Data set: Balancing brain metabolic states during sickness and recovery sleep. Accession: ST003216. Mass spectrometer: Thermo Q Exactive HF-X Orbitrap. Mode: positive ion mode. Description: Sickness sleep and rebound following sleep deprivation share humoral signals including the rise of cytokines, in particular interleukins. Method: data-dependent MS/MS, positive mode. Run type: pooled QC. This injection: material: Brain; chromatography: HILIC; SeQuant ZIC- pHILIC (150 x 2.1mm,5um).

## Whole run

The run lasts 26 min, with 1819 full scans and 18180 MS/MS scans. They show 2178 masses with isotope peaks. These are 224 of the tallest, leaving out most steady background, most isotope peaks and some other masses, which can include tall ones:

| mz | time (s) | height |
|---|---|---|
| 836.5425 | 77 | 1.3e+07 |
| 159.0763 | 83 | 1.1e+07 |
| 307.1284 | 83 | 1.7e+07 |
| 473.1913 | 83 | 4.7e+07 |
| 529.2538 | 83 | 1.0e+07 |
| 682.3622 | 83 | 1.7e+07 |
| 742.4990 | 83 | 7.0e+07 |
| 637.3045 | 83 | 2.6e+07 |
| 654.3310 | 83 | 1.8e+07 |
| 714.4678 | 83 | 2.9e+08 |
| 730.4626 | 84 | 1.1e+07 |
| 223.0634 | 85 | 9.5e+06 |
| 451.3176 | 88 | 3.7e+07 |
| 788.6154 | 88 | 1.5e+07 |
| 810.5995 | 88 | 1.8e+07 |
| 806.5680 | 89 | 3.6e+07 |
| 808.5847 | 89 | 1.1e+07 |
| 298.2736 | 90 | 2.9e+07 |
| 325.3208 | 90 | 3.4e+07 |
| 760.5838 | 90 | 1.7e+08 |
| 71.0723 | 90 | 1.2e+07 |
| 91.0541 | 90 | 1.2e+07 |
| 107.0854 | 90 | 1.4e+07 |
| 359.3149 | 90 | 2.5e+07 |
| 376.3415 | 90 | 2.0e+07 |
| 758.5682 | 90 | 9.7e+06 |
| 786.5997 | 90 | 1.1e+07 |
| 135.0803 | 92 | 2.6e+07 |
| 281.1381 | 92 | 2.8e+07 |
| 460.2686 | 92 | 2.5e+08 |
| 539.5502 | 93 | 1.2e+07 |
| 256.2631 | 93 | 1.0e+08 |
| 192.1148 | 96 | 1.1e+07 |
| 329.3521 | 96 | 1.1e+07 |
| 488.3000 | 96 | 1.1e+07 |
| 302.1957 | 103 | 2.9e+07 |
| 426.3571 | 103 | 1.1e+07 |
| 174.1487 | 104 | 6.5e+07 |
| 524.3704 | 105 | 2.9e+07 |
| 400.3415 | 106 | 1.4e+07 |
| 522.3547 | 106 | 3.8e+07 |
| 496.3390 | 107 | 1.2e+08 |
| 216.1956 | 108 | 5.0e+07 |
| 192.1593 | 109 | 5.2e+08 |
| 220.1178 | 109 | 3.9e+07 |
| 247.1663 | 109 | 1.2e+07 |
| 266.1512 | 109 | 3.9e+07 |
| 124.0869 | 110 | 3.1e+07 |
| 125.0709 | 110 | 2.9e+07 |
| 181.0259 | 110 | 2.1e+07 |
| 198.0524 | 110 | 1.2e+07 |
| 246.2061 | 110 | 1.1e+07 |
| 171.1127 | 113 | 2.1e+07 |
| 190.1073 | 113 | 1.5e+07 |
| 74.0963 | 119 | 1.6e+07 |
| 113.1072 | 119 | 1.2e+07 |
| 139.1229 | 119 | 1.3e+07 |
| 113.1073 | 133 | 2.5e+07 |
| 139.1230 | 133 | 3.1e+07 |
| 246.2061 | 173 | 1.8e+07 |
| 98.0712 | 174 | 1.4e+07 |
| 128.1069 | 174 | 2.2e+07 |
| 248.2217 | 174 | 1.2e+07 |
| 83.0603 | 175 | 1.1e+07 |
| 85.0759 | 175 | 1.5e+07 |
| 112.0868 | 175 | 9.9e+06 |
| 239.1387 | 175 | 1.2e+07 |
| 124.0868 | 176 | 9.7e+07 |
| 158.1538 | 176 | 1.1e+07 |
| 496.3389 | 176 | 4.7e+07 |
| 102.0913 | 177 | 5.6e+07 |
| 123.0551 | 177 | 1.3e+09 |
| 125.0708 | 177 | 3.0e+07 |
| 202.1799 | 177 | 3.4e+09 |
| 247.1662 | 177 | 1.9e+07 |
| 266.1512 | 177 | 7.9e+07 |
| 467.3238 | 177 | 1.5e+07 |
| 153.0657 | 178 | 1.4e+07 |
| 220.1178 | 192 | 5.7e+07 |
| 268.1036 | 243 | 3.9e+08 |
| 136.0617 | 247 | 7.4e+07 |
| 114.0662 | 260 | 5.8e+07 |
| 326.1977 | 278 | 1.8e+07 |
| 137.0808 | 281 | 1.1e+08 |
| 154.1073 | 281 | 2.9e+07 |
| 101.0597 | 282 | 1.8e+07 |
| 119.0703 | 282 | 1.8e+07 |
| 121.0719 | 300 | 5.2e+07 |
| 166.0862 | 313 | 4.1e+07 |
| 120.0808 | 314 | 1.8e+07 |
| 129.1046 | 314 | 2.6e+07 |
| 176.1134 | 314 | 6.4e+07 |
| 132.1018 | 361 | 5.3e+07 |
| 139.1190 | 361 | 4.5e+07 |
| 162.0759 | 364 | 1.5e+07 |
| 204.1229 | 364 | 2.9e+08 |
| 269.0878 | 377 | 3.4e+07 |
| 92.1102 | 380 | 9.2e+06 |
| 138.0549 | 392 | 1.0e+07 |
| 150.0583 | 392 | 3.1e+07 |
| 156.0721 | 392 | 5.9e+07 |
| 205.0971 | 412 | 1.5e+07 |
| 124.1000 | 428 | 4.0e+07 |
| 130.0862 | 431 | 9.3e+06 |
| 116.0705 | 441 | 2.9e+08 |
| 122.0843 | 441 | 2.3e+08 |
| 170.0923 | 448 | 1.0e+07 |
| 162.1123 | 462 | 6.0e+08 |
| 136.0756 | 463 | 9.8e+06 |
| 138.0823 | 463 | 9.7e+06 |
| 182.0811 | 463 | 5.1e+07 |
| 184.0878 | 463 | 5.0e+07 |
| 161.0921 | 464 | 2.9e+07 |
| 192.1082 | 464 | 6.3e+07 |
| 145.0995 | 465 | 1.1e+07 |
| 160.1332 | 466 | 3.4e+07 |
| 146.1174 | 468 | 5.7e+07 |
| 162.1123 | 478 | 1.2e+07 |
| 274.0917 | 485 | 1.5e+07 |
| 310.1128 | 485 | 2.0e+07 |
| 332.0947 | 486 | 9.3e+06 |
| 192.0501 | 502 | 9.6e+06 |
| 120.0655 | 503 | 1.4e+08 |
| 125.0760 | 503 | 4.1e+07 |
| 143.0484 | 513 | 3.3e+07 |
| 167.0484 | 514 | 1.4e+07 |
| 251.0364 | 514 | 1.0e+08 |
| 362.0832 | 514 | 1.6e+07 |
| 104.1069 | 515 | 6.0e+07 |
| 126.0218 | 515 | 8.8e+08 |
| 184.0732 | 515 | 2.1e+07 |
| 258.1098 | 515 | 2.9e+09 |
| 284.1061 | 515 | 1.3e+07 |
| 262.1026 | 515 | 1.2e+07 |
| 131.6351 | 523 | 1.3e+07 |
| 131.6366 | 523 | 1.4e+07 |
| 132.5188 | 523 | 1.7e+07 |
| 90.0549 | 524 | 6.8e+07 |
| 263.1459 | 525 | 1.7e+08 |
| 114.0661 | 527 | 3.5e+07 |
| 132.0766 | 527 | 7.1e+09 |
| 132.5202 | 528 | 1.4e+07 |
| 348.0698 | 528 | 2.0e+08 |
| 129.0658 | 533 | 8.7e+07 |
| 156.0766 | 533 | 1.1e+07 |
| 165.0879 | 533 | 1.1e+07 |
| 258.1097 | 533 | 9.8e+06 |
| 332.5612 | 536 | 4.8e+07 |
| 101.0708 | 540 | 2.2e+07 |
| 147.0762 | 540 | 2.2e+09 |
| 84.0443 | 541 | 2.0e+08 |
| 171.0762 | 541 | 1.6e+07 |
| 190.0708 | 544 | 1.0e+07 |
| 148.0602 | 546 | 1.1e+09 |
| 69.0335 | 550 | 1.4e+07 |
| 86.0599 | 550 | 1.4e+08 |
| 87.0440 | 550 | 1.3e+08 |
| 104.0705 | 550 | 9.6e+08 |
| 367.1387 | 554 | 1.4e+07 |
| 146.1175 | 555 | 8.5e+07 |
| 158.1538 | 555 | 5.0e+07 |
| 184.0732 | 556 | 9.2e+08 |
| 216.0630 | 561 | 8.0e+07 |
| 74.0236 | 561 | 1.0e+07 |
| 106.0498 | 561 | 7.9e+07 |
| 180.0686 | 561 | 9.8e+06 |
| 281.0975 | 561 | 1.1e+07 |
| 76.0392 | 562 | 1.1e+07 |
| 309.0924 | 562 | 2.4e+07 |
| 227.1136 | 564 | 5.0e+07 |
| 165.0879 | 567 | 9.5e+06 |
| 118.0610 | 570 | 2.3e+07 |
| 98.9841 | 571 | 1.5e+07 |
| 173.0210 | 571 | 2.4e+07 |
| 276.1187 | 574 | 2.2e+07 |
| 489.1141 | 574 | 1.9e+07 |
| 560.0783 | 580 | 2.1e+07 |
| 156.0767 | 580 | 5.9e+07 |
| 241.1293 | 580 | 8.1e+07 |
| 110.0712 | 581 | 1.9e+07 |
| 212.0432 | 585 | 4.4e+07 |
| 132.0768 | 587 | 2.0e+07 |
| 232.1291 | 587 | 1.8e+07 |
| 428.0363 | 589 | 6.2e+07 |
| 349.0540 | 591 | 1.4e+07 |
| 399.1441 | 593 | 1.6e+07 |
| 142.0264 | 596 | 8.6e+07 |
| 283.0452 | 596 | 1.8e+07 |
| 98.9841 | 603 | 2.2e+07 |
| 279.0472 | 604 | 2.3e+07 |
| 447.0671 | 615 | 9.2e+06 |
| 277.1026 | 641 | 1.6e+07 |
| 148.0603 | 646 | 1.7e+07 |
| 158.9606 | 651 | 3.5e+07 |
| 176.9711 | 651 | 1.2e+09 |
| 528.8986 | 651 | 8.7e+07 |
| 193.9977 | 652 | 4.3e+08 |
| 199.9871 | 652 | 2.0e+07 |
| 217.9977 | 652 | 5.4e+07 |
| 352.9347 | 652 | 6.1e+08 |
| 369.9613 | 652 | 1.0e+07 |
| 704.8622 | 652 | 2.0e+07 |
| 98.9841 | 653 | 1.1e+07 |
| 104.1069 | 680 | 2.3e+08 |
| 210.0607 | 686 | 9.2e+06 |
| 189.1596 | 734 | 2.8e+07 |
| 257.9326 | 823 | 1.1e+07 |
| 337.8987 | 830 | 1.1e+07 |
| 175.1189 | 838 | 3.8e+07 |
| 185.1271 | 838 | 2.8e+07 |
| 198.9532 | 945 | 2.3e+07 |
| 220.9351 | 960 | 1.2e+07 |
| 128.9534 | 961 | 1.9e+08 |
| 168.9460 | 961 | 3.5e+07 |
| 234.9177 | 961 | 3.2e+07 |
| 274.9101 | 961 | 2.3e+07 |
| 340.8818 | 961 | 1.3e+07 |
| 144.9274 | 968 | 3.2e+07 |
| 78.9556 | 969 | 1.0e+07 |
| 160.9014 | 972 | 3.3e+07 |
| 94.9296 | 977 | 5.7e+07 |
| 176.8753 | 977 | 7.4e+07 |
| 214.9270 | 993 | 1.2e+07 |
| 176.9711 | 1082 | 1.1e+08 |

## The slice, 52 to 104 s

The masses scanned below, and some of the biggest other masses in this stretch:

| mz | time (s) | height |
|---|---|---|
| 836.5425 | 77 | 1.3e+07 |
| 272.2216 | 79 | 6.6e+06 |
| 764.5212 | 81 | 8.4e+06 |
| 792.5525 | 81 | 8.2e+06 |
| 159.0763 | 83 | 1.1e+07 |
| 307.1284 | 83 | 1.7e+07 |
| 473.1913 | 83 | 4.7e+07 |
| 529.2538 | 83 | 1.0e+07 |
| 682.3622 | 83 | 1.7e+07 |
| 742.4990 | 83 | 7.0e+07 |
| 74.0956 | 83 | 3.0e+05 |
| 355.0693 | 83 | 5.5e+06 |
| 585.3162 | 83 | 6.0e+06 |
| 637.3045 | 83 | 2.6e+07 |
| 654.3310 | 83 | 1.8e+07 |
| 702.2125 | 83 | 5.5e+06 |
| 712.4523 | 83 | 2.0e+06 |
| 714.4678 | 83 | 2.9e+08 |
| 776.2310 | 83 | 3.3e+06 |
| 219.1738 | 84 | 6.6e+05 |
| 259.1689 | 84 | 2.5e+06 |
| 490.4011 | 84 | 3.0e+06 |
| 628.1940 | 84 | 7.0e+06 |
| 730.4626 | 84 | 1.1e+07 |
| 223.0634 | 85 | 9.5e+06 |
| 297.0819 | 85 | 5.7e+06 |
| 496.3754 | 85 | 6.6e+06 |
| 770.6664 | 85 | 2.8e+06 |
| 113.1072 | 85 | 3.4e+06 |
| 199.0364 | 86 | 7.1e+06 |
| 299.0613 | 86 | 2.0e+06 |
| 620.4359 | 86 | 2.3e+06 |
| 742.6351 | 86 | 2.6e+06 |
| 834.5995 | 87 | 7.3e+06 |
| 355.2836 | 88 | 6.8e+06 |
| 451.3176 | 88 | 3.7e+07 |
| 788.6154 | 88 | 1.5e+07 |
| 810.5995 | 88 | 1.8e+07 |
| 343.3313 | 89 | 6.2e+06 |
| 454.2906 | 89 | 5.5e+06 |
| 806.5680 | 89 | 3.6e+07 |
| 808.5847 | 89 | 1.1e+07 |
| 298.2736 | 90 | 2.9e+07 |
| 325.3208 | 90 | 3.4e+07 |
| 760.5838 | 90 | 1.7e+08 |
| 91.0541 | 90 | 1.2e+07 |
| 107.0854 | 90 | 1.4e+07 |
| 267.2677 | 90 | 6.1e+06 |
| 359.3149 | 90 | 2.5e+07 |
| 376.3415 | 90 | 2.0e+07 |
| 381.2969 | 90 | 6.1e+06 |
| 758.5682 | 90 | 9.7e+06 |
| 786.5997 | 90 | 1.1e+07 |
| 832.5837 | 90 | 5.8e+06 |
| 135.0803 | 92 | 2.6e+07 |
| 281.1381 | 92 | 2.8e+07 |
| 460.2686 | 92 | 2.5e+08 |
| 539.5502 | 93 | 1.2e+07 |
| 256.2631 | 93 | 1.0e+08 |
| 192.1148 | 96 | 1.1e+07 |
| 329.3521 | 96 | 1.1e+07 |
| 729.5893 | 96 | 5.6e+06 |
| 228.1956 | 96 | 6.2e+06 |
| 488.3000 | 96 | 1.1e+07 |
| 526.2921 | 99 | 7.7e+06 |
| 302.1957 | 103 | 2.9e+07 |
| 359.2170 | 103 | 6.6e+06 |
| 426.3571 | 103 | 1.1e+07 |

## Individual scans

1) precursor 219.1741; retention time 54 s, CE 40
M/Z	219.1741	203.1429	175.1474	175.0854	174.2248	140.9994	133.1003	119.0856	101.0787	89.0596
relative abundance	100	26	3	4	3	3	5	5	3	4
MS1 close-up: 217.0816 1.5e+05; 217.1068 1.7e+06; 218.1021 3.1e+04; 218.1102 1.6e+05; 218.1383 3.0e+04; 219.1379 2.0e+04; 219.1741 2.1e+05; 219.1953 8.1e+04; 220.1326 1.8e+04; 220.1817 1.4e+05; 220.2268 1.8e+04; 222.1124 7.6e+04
Composition C15H23O+; not identified further. (p = 0.99).
Peak assignments:
- 219.1741 = C15H23O+ precursor
- 203.1429 = C14H19O+ (CH4 lost)
- 175.1474 = C13H19+ (C2H4O lost)
- 133.1003 = C10H13+ (C5H10O lost)
- 119.0856 = C9H11+

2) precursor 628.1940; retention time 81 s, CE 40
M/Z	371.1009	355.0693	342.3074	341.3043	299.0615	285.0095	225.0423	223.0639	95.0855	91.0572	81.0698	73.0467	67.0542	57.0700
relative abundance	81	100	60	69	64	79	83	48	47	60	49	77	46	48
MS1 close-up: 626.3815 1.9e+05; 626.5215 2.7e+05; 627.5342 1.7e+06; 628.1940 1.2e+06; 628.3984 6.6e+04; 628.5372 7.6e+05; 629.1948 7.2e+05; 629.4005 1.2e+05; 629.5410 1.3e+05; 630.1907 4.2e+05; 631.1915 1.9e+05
Small ions: 95.0855 C7H11+, 81.0698 C6H9+, 67.0542 C5H7+, 57.0700 C4H9+. No confident formula. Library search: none.

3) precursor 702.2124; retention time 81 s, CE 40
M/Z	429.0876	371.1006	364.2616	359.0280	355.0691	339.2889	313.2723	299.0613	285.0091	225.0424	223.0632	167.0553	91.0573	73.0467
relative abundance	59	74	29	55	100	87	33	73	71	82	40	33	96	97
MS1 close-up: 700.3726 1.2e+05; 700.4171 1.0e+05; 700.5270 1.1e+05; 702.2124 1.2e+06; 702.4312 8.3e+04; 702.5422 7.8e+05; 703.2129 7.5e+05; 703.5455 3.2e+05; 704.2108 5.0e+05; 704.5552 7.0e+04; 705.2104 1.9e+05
No confident formula. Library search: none.

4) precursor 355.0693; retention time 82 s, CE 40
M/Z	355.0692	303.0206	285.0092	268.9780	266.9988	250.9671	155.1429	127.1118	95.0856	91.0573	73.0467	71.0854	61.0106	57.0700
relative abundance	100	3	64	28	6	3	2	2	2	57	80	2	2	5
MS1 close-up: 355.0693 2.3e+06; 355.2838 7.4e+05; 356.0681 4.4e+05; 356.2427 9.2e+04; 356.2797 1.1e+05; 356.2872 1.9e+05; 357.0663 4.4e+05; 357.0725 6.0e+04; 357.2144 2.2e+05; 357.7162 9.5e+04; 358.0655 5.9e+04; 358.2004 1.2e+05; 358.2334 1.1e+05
Likely siloxane background ion. (p = 0.95)

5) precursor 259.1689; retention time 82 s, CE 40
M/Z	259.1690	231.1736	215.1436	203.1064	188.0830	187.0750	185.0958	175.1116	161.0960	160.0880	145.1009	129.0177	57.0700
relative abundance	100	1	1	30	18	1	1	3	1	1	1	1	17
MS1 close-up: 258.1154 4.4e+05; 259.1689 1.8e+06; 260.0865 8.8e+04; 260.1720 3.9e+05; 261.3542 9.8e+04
Composition C17H23O2+; not identified further. (p = 0.99).
Peak assignments:
- 259.1690 = C17H23O2+ precursor
- 203.1064 = C13H15O2+ (C4H8 lost)
- 188.0830 = C12H12O2+•
- 175.1116 = C12H15O+ (C5H8O lost)
- 161.0960 = C11H13O+ (C6H10O lost)
- 57.0700 = C4H9+

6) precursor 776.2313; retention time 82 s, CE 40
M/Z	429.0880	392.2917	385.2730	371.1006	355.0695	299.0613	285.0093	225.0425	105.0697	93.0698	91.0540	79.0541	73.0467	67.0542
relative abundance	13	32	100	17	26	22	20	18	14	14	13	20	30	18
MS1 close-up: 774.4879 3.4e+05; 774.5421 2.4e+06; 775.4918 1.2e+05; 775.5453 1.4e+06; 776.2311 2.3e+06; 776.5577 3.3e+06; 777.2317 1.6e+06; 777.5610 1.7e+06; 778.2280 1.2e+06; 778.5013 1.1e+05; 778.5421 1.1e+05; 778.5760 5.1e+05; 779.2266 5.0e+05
Likely siloxane background ion. (p = 0.95) The spectrum may be mixed.

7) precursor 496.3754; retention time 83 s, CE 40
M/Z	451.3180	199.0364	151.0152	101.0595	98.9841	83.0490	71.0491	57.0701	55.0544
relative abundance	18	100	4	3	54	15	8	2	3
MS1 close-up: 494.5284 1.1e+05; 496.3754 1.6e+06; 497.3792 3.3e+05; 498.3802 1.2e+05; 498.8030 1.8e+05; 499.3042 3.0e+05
Mass differences fit C2H7N to 451.3180. Ranked ion formulas (unconfirmed): C25H55NO6P+ 0.86; C30H51NNaO3+ 0.10. If right, neutral C25H54NO6P, [M+H]+. Under C25H55NO6P+: assigned ions: 451.3180 C23H48O6P+, 199.0364 C5H12O6P+, 98.9841 H4O4P+, 83.0490 C5H7O+, 71.0491 C4H7O+. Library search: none.

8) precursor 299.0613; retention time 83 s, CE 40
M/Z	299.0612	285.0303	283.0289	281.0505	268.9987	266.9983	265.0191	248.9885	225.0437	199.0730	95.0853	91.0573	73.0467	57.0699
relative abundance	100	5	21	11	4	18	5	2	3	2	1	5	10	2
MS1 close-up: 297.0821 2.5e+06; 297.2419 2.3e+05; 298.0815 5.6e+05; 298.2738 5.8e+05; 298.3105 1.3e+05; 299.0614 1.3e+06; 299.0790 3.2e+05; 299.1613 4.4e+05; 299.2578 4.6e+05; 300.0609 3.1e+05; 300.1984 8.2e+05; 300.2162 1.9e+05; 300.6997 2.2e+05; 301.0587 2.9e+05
Mass differences fit H2O to 281.0505. Small ions: 95.0853 C7H11+, 57.0699 C4H9+. No confident formula. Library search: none.

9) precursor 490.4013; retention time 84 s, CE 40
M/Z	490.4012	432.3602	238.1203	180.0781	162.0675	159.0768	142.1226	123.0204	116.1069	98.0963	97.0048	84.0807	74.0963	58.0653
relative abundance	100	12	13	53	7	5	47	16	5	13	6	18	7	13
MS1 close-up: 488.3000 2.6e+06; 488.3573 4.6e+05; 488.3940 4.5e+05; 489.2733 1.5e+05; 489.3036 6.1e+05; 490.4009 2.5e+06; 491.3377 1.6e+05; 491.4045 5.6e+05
Ranked ion formulas (unconfirmed): C27H57NO4P+ 0.77; C29H52N3O3+ 0.09. If right, neutral C27H56NO4P, [M+H]+. Under C27H57NO4P+: assigned product ions: 432.3602 C24H51NO3P+, 238.1203 C9H21NO4P+, 180.0781 C6H15NO3P+, 142.1226 C8H16NO+, 123.0204 C3H8O3P+, 116.1069 C6H14NO+, 98.0963 C6H12N+, 97.0048 CH6O3P+, 84.0807 C5H10N+, 74.0963 C4H12N+, 58.0653 C3H8N+. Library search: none.

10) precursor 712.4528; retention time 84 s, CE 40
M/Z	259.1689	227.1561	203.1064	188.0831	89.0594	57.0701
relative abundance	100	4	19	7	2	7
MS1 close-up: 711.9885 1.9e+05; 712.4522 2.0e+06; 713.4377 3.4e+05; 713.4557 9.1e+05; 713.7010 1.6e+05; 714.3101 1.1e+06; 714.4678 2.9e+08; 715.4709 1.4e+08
Composition C40H62N3O8+; not identified further. Another ion of the same compound would help confirm this. (p = 0.90).
Peak assignments:
- 259.1689 = C17H23O2+
- 203.1064 = C13H15O2+
- 57.0701 = C4H9+

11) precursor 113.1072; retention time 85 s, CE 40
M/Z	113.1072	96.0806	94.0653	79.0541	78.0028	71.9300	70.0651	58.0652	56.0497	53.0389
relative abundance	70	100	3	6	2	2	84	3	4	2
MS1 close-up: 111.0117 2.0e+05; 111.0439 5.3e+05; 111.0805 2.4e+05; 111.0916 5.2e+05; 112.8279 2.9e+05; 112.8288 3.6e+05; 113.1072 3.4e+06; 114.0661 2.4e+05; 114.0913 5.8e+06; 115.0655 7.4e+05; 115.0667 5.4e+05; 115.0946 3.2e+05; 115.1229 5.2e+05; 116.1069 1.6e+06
Composition C6H13N2+; not identified further. (p = 1.00).
Peak assignments:
- 113.1072 = C6H13N2+ precursor
- 96.0806 = C6H10N+ (NH3 lost)
- 70.0651 = C4H8N+ (C2H5N lost)

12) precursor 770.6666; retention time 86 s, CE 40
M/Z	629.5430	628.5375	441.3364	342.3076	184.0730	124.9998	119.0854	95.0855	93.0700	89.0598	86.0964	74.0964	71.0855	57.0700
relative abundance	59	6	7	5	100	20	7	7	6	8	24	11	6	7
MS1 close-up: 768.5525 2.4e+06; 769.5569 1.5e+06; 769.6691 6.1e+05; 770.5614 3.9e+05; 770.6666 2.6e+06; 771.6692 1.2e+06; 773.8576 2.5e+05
Small ions: 119.0854 C9H11+, 95.0855 C7H11+, 93.0700 C7H9+, 89.0598 C4H9O2+, 86.0964 C5H12N+, 74.0964 C4H12N+, 71.0855 C5H11+, 57.0700 C4H9+. No confident formula. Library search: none.

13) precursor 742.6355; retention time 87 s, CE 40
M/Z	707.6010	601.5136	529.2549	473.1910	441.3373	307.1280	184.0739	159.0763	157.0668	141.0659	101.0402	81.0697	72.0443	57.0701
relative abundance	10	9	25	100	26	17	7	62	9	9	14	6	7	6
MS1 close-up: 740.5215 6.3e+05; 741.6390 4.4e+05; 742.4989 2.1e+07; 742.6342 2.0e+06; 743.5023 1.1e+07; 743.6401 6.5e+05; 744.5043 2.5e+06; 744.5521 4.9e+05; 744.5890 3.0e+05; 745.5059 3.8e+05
Small ions: 159.0763 C6H11N2O3+, 141.0659 C6H9N2O2+, 81.0697 C6H9+, 72.0443 C3H6NO+, 57.0701 C4H9+. No confident formula. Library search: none. The spectrum may be mixed.

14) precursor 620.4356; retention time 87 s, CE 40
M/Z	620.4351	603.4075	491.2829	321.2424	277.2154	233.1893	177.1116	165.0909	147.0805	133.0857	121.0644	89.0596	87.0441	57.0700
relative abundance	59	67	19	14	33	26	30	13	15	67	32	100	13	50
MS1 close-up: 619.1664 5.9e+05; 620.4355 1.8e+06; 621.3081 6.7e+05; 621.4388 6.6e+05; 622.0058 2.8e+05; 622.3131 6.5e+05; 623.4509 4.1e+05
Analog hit: Nonoxynol-9 | CCCCCCCCCc1ccc(OCCOCCOCCOCCOCCOCCOCCOCCOCCO)cc1 | [M+NH4]+ | delta -14.0157 | -CH2. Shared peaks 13, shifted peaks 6. Formula C32H58O10, [M+NH4]+. Reads as one CH2 fewer (demethylated form or lower homolog). Treat the relationship as a lead only.
Peak assignments:
- 620.4351 = C32H62NO10+ precursor
- 603.4075 = C32H59O10+ (NH3 lost)
- 491.2829 = C24H43O10+
- 321.2424 = C20H33O3+
- 277.2154 = C18H29O2+
- 233.1893 = C16H25O+
- 177.1116 = C8H17O4+
- 165.0909 = C10H13O2+
- 147.0805 = C10H11O+
- 133.0857 = C6H13O3+
- 121.0644 = C8H9O+
- 89.0596 = C4H9O2+
- 87.0441 = C4H7O2+
- 57.0700 = C4H9+

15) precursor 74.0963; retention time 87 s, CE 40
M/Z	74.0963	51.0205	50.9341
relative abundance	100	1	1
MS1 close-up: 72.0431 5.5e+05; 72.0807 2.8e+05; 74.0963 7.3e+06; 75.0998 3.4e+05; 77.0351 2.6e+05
Composition C4H12N+; not identified further. Possibly formed in the source.

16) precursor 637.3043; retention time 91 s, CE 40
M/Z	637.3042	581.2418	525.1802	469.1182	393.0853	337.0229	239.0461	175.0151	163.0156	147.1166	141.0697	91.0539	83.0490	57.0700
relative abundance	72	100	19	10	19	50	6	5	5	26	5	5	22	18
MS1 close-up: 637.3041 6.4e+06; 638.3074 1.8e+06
Ion formula probably C33H51O8P2+. (p = 0.66).
Peak assignments:
- 637.3042 = C33H51O8P2+ precursor
- 581.2418 = C29H43O8P2+ (C4H8 lost)
- 525.1802 = C25H35O8P2+
- 469.1182 = C21H27O8P2+
- 393.0853 = C15H23O8P2+
- 337.0229 = C11H15O8P2+
- 239.0461 = C11H12O4P+
- 175.0151 = C6H8O4P+
- 163.0156 = C5H8O4P+
- 147.1166 = C11H15+
- 141.0697 = C11H9+
- 91.0539 = C7H7+
- 83.0490 = C5H7O+
- 57.0700 = C4H9+
Chance of each structure for C33H50O8P2 [M+H]+:
- CC(C)(C)c1ccc(OP2(=O)OCC3(CO2)COP(=O)(Oc2ccc(C(C)(C)C)cc2C(C)(C)C)OC3)c(C(C)(C)C)c1 (0.49)
- other (0.51)

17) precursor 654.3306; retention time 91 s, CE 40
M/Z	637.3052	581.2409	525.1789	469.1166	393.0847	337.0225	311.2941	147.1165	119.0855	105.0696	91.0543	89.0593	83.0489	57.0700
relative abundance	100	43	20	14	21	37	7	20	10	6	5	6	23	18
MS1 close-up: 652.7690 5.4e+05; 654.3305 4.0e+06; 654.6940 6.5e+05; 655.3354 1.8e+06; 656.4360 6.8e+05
[M+NH4]+ of C33H50O8P2; best candidate, uncertain: CC(C)(C)c1ccc(OP2(=O)OCC3(CO2)COP(=O)(Oc2ccc(C(C)(C)C)cc2C(C)(C)C)OC3)c(C(C)(C)C)c1. (p = 0.51).
Peak assignments:
- 637.3052 = C33H51O8P2+ (NH3 lost)
- 581.2409 = C29H43O8P2+ (C4H11N lost)
- 525.1789 = C25H35O8P2+
- 469.1166 = C21H27O8P2+
- 393.0847 = C15H23O8P2+
- 337.0225 = C11H15O8P2+
- 311.2941 = C20H39O2+
- 147.1165 = C11H15+
- 119.0855 = C9H11+
- 105.0696 = C8H9+
- 91.0543 = C7H7+
- 83.0489 = C5H7O+
- 57.0700 = C4H9+
Chance of each structure for C33H50O8P2 [M+NH4]+:
- CC(C)(C)c1ccc(OP2(=O)OCC3(CO2)COP(=O)(Oc2ccc(C(C)(C)C)cc2C(C)(C)C)OC3)c(C(C)(C)C)c1 (0.51)
- other (0.49)

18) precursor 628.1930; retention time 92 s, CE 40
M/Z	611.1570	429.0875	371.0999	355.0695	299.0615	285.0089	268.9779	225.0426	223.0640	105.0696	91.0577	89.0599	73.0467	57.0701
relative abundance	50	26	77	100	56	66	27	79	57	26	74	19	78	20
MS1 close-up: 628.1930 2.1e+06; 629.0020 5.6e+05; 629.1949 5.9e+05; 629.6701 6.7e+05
Likely siloxane background ion. A better scan would help confirm this. (p = 0.93)

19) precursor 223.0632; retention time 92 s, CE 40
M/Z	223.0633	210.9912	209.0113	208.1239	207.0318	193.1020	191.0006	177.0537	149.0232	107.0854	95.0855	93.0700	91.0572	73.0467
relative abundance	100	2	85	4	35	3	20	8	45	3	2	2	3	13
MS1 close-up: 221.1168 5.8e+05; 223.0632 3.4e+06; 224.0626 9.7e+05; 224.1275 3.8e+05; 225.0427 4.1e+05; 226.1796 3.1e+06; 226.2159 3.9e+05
Likely metal adduct ion. (p = 0.55)

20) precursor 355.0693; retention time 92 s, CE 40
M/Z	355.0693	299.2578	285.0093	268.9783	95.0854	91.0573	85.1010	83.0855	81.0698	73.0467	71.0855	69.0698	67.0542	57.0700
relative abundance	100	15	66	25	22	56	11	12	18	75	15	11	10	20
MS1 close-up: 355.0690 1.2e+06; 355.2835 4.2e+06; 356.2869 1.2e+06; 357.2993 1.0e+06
Likely metal adduct ion. (p = 0.97) The spectrum may be mixed.

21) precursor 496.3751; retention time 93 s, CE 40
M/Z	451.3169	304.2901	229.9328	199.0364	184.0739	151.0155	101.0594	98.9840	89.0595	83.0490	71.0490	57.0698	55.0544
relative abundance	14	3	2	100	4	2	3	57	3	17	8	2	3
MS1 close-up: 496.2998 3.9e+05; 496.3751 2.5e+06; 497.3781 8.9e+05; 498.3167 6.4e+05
Composition C25H55NO6P+; not identified further. (p = 0.96). Class: Glycerophospholipids. A better scan would help confirm this.
Peak assignments:
- 451.3169 = C23H48O6P+ (C2H7N lost)
- 199.0364 = C5H12O6P+
- 184.0739 = C5H15NO4P+
- 98.9840 = H4O4P+
- 83.0490 = C5H7O+
- 71.0490 = C4H7O+

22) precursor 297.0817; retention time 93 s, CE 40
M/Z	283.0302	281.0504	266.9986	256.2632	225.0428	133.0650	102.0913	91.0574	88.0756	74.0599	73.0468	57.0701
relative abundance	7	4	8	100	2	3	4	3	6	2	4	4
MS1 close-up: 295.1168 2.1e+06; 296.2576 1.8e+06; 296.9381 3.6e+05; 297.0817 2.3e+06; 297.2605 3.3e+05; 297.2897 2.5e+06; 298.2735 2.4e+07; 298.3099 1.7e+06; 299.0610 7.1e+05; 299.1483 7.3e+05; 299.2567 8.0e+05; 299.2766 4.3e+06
Likely metal adduct ion. (p = 0.76) The spectrum may be mixed.

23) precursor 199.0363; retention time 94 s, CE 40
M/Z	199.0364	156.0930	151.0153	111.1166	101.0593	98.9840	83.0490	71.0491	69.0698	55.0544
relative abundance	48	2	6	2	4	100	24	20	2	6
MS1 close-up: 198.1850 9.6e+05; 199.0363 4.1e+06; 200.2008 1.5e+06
Appears at about the same time as scan 21, whose fragments include this mass, so it may be a piece broken off in the ion source. From this scan alone: C5H12O6P+; most likely C5H11O6P as [M+H]+. No structure assigned. (p = 0.74).
Peak assignments:
- 199.0364 = C5H12O6P+ precursor
- 151.0153 = C4H8O4P+ (CH4O2 lost)
- 101.0593 = C5H9O2+ (H3PO4 lost)
- 98.9840 = H4O4P+
- 83.0490 = C5H7O+
- 71.0491 = C4H7O+
- 55.0544 = C4H7+
Chance of each structure:
- 2-C-Methylerythritol 4-phosphate, CC(O)(CO)C(O)COP(=O)(O)O as [M+H-H2O]+ (0.06)
- CC1(CO)OP(=O)(O)OCC1O as [M+H]+ (0.05)
- O=P1(O)OCC(CO)(CO)CO1 as [M+H]+ (0.04)
- O=P(O)(O)OCC1(CO)COC1 as [M+H]+ (in silico) (0.03)
- other (0.82)

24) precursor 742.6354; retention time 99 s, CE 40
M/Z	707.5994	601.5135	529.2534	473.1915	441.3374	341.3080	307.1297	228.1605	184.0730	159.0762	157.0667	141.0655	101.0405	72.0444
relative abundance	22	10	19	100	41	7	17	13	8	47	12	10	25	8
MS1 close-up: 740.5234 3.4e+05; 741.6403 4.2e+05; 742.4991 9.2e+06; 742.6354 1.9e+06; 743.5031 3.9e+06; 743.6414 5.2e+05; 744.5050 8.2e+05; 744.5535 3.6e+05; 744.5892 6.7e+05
Small ions: 159.0762 C6H11N2O3+, 141.0655 C6H9N2O2+, 72.0444 C3H6NO+. No confident formula. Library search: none. The spectrum may be mixed.

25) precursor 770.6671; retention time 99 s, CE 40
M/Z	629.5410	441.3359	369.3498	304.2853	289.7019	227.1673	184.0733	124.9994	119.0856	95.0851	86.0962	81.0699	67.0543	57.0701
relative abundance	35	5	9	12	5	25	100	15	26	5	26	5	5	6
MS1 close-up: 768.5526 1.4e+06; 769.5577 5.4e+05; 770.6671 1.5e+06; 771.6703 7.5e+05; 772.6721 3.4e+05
Small ions: 119.0856 C9H11+, 86.0962 C5H12N+, 67.0543 C5H7+, 57.0701 C4H9+. No confident formula. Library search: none.

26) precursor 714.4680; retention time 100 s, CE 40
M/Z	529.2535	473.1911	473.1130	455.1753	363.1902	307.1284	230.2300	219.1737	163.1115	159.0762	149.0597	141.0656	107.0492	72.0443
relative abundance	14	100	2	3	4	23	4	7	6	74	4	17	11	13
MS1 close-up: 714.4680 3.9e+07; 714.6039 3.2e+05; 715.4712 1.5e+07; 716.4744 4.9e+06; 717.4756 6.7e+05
[M+NH4]+ of C40H60N2O8, probably Antioxidant 697, CC(C)(C)c1cc(CCC(=O)OCCNC(=O)C(=O)NCCOC(=O)CCc2cc(C(C)(C)C)c(O)c(C(C)(C)C)c2)cc(C(C)(C)C)c1O. (p = 0.87).
Peak assignments:
- 529.2535 = C28H37N2O8+
- 473.1911 = C24H29N2O8+
- 363.1902 = C19H27N2O5+
- 307.1284 = C15H19N2O5+
- 219.1737 = C15H23O+ (*Cc1cc(C(C)(C)C)c(O)c(C(C)(C)C)c1)
- 163.1115 = C11H15O+
- 159.0762 = C6H11N2O3+
- 141.0656 = C6H9N2O2+
- 107.0492 = C7H7O+ hydroxybenzyl
- 72.0443 = C3H6NO+
Chance of each structure for C40H60N2O8 [M+NH4]+:
- Antioxidant 697, CC(C)(C)c1cc(CCC(=O)OCCNC(=O)C(=O)NCCOC(=O)CCc2cc(C(C)(C)C)c(O)c(C(C)(C)C)c2)cc(C(C)(C)C)c1O (0.87)
- other (0.13)

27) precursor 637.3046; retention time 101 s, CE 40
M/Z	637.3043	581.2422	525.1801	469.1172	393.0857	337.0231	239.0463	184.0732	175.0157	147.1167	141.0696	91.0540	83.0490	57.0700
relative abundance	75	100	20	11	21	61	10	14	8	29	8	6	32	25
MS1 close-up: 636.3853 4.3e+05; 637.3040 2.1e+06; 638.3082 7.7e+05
Elutes with scan 17, and together they fit one molecule, C33H50O8P2, as [M+NH4]+ there and [M+H]+ here. That would make the ion C33H51O8P2+.
Peak assignments:
- 637.3043 = C33H51O8P2+ precursor
- 581.2422 = C29H43O8P2+ (C4H8 lost)
- 525.1801 = C25H35O8P2+
- 469.1172 = C21H27O8P2+
- 393.0857 = C15H23O8P2+
- 337.0231 = C11H15O8P2+
- 239.0463 = C11H12O4P+
- 175.0157 = C6H8O4P+
- 147.1167 = C11H15+
- 141.0696 = C11H9+
- 91.0540 = C7H7+
- 83.0490 = C5H7O+
- 57.0700 = C4H9+
Chance of each structure for C33H50O8P2 [M+H]+:
- CC(C)(C)c1ccc(OP2(=O)OCC3(CO2)COP(=O)(Oc2ccc(C(C)(C)C)cc2C(C)(C)C)OC3)c(C(C)(C)C)c1 (0.49)
- other (0.51)

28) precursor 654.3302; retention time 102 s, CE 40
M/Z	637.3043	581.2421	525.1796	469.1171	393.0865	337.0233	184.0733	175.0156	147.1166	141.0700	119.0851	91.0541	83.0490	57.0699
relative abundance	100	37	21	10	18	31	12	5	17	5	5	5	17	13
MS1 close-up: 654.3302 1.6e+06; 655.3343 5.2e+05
[M+NH4]+ of C33H50O8P2; best candidate, uncertain: CC(C)(C)c1ccc(OP2(=O)OCC3(CO2)COP(=O)(Oc2ccc(C(C)(C)C)cc2C(C)(C)C)OC3)c(C(C)(C)C)c1. (p = 0.64).
Peak assignments:
- 637.3043 = C33H51O8P2+ (NH3 lost)
- 581.2421 = C29H43O8P2+ (C4H11N lost)
- 525.1796 = C25H35O8P2+
- 469.1171 = C21H27O8P2+
- 393.0865 = C15H23O8P2+
- 337.0233 = C11H15O8P2+
- 184.0733 = C5H15NO4P+
- 175.0156 = C6H8O4P+
- 147.1166 = C11H15+
- 141.0700 = C11H9+
- 119.0851 = C9H11+
- 91.0541 = C7H7+
- 83.0490 = C5H7O+
- 57.0699 = C4H9+
Chance of each structure for C33H50O8P2 [M+NH4]+:
- CC(C)(C)c1ccc(OP2(=O)OCC3(CO2)COP(=O)(Oc2ccc(C(C)(C)C)cc2C(C)(C)C)OC3)c(C(C)(C)C)c1 (0.64)
- other (0.36)

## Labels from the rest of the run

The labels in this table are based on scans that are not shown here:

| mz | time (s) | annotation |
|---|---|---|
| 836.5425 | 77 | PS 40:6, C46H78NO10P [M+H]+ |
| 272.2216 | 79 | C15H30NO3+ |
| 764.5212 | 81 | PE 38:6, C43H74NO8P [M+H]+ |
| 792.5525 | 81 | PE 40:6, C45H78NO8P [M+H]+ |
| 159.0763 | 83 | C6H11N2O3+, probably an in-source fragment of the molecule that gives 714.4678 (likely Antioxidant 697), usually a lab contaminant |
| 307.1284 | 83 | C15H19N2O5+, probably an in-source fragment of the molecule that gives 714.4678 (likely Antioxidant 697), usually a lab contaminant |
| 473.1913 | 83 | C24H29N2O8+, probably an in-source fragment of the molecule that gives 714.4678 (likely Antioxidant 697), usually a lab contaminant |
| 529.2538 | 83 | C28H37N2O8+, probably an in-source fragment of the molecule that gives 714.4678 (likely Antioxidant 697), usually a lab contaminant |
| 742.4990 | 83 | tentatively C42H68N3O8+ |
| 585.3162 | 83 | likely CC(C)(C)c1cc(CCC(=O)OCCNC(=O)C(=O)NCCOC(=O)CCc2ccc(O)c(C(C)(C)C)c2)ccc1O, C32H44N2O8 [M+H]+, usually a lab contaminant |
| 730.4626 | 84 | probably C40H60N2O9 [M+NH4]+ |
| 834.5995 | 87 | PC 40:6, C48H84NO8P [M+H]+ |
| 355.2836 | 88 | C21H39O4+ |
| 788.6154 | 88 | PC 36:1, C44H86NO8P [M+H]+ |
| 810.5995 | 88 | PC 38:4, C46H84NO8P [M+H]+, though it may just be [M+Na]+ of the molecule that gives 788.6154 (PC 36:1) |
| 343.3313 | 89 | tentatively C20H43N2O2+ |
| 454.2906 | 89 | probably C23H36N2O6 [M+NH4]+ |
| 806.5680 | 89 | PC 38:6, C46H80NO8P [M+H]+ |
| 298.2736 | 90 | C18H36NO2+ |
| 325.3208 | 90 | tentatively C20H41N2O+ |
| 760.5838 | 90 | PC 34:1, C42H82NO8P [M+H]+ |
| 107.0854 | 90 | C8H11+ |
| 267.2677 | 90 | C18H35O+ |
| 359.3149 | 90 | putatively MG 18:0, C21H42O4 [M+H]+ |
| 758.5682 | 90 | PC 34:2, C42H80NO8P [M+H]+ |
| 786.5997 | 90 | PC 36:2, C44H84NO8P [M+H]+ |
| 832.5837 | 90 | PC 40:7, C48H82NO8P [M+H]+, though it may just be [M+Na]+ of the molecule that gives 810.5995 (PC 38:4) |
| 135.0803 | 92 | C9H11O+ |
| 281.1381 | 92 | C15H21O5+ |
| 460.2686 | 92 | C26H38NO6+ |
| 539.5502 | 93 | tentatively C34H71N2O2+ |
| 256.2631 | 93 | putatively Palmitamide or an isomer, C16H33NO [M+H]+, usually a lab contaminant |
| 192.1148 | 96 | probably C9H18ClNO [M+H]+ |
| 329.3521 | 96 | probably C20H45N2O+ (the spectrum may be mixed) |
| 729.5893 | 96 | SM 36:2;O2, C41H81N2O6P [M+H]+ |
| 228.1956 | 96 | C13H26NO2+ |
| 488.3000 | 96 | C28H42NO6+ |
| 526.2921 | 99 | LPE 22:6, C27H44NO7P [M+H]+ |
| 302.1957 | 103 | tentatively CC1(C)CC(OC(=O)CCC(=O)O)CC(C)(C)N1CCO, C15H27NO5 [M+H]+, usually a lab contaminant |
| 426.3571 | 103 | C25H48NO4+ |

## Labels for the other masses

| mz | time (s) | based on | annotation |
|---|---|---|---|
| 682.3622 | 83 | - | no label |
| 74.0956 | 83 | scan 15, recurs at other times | probably C4H12N+ (perhaps background, or a peak's tail) |
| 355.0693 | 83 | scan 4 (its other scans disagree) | probably a siloxane background ion |
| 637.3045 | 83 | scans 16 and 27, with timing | probably [M+H]+ of the molecule that gives 654.3310 (C33H50O8P2), usually a lab contaminant |
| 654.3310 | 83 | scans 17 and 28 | tentatively CC(C)(C)c1ccc(OP2(=O)OCC3(CO2)COP(=O)(Oc2ccc(C(C)(C)C)cc2C(C)(C)C)OC3)c(C(C)(C)C)c1, C33H50O8P2 [M+NH4]+, usually a lab contaminant |
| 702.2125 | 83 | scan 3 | no label |
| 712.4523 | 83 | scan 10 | probably C40H62N3O8+ |
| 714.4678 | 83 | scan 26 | likely Antioxidant 697, C40H60N2O8 [M+NH4]+, usually a lab contaminant |
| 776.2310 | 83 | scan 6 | probably a siloxane background ion |
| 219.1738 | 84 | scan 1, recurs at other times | C15H23O+ (perhaps background, or a peak's tail) |
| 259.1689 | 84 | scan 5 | C17H23O2+ |
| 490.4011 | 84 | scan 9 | no label |
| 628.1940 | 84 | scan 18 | probably a siloxane background ion |
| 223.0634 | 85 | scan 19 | probably a metal adduct ion |
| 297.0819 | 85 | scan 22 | probably a metal adduct ion |
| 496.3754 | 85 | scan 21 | probably C25H55NO6P+ |
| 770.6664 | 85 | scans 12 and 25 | no label |
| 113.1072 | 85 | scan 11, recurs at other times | C6H13N2+ (perhaps background, or a peak's tail) |
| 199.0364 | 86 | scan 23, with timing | C5H12O6P+, probably an in-source fragment of the molecule that gives 496.3754 (C25H55NO6P+) |
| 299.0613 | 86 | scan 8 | no label |
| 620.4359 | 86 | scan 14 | probably C32H58O10 [M+NH4]+, in a PEG-type series, so probably a contaminant |
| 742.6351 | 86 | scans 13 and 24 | no label |
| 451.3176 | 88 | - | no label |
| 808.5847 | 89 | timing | probably [M+Na]+ of the molecule that gives 786.5997 (PC 36:2) |
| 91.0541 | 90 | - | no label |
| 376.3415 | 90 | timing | probably [M+NH4]+ of the molecule that gives 359.3149 (putatively MG 18:0) |
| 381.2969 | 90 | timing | probably [M+Na]+ of the molecule that gives 359.3149 (putatively MG 18:0) |
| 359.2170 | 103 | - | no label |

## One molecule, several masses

- At 83 s, 5 masses probably come from one molecule, likely Antioxidant 697 (C40H60N2O8), usually a lab contaminant: 714.4678 [M+NH4]+, 159.0763 fragment, 307.1284 fragment, 473.1913 fragment and 529.2538 fragment.
- At 83 s, 2 masses probably come from one molecule, tentatively CC(C)(C)c1ccc(OP2(=O)OCC3(CO2)COP(=O)(Oc2ccc(C(C)(C)C)cc2C(C)(C)C)OC3)c(C(C)(C)C)c1 (C33H50O8P2), usually a lab contaminant: 654.3310 [M+NH4]+ and 637.3045 [M+H]+.
- At 90 s, 3 masses probably come from one molecule, putatively MG 18:0 (C21H42O4): 359.3149 [M+H]+, 381.2969 [M+Na]+ and 376.3415 [M+NH4]+.
- At 90 s, 2 masses probably come from one molecule, PC 36:2 (C44H84NO8P): 786.5997 [M+H]+ and 808.5847 [M+Na]+.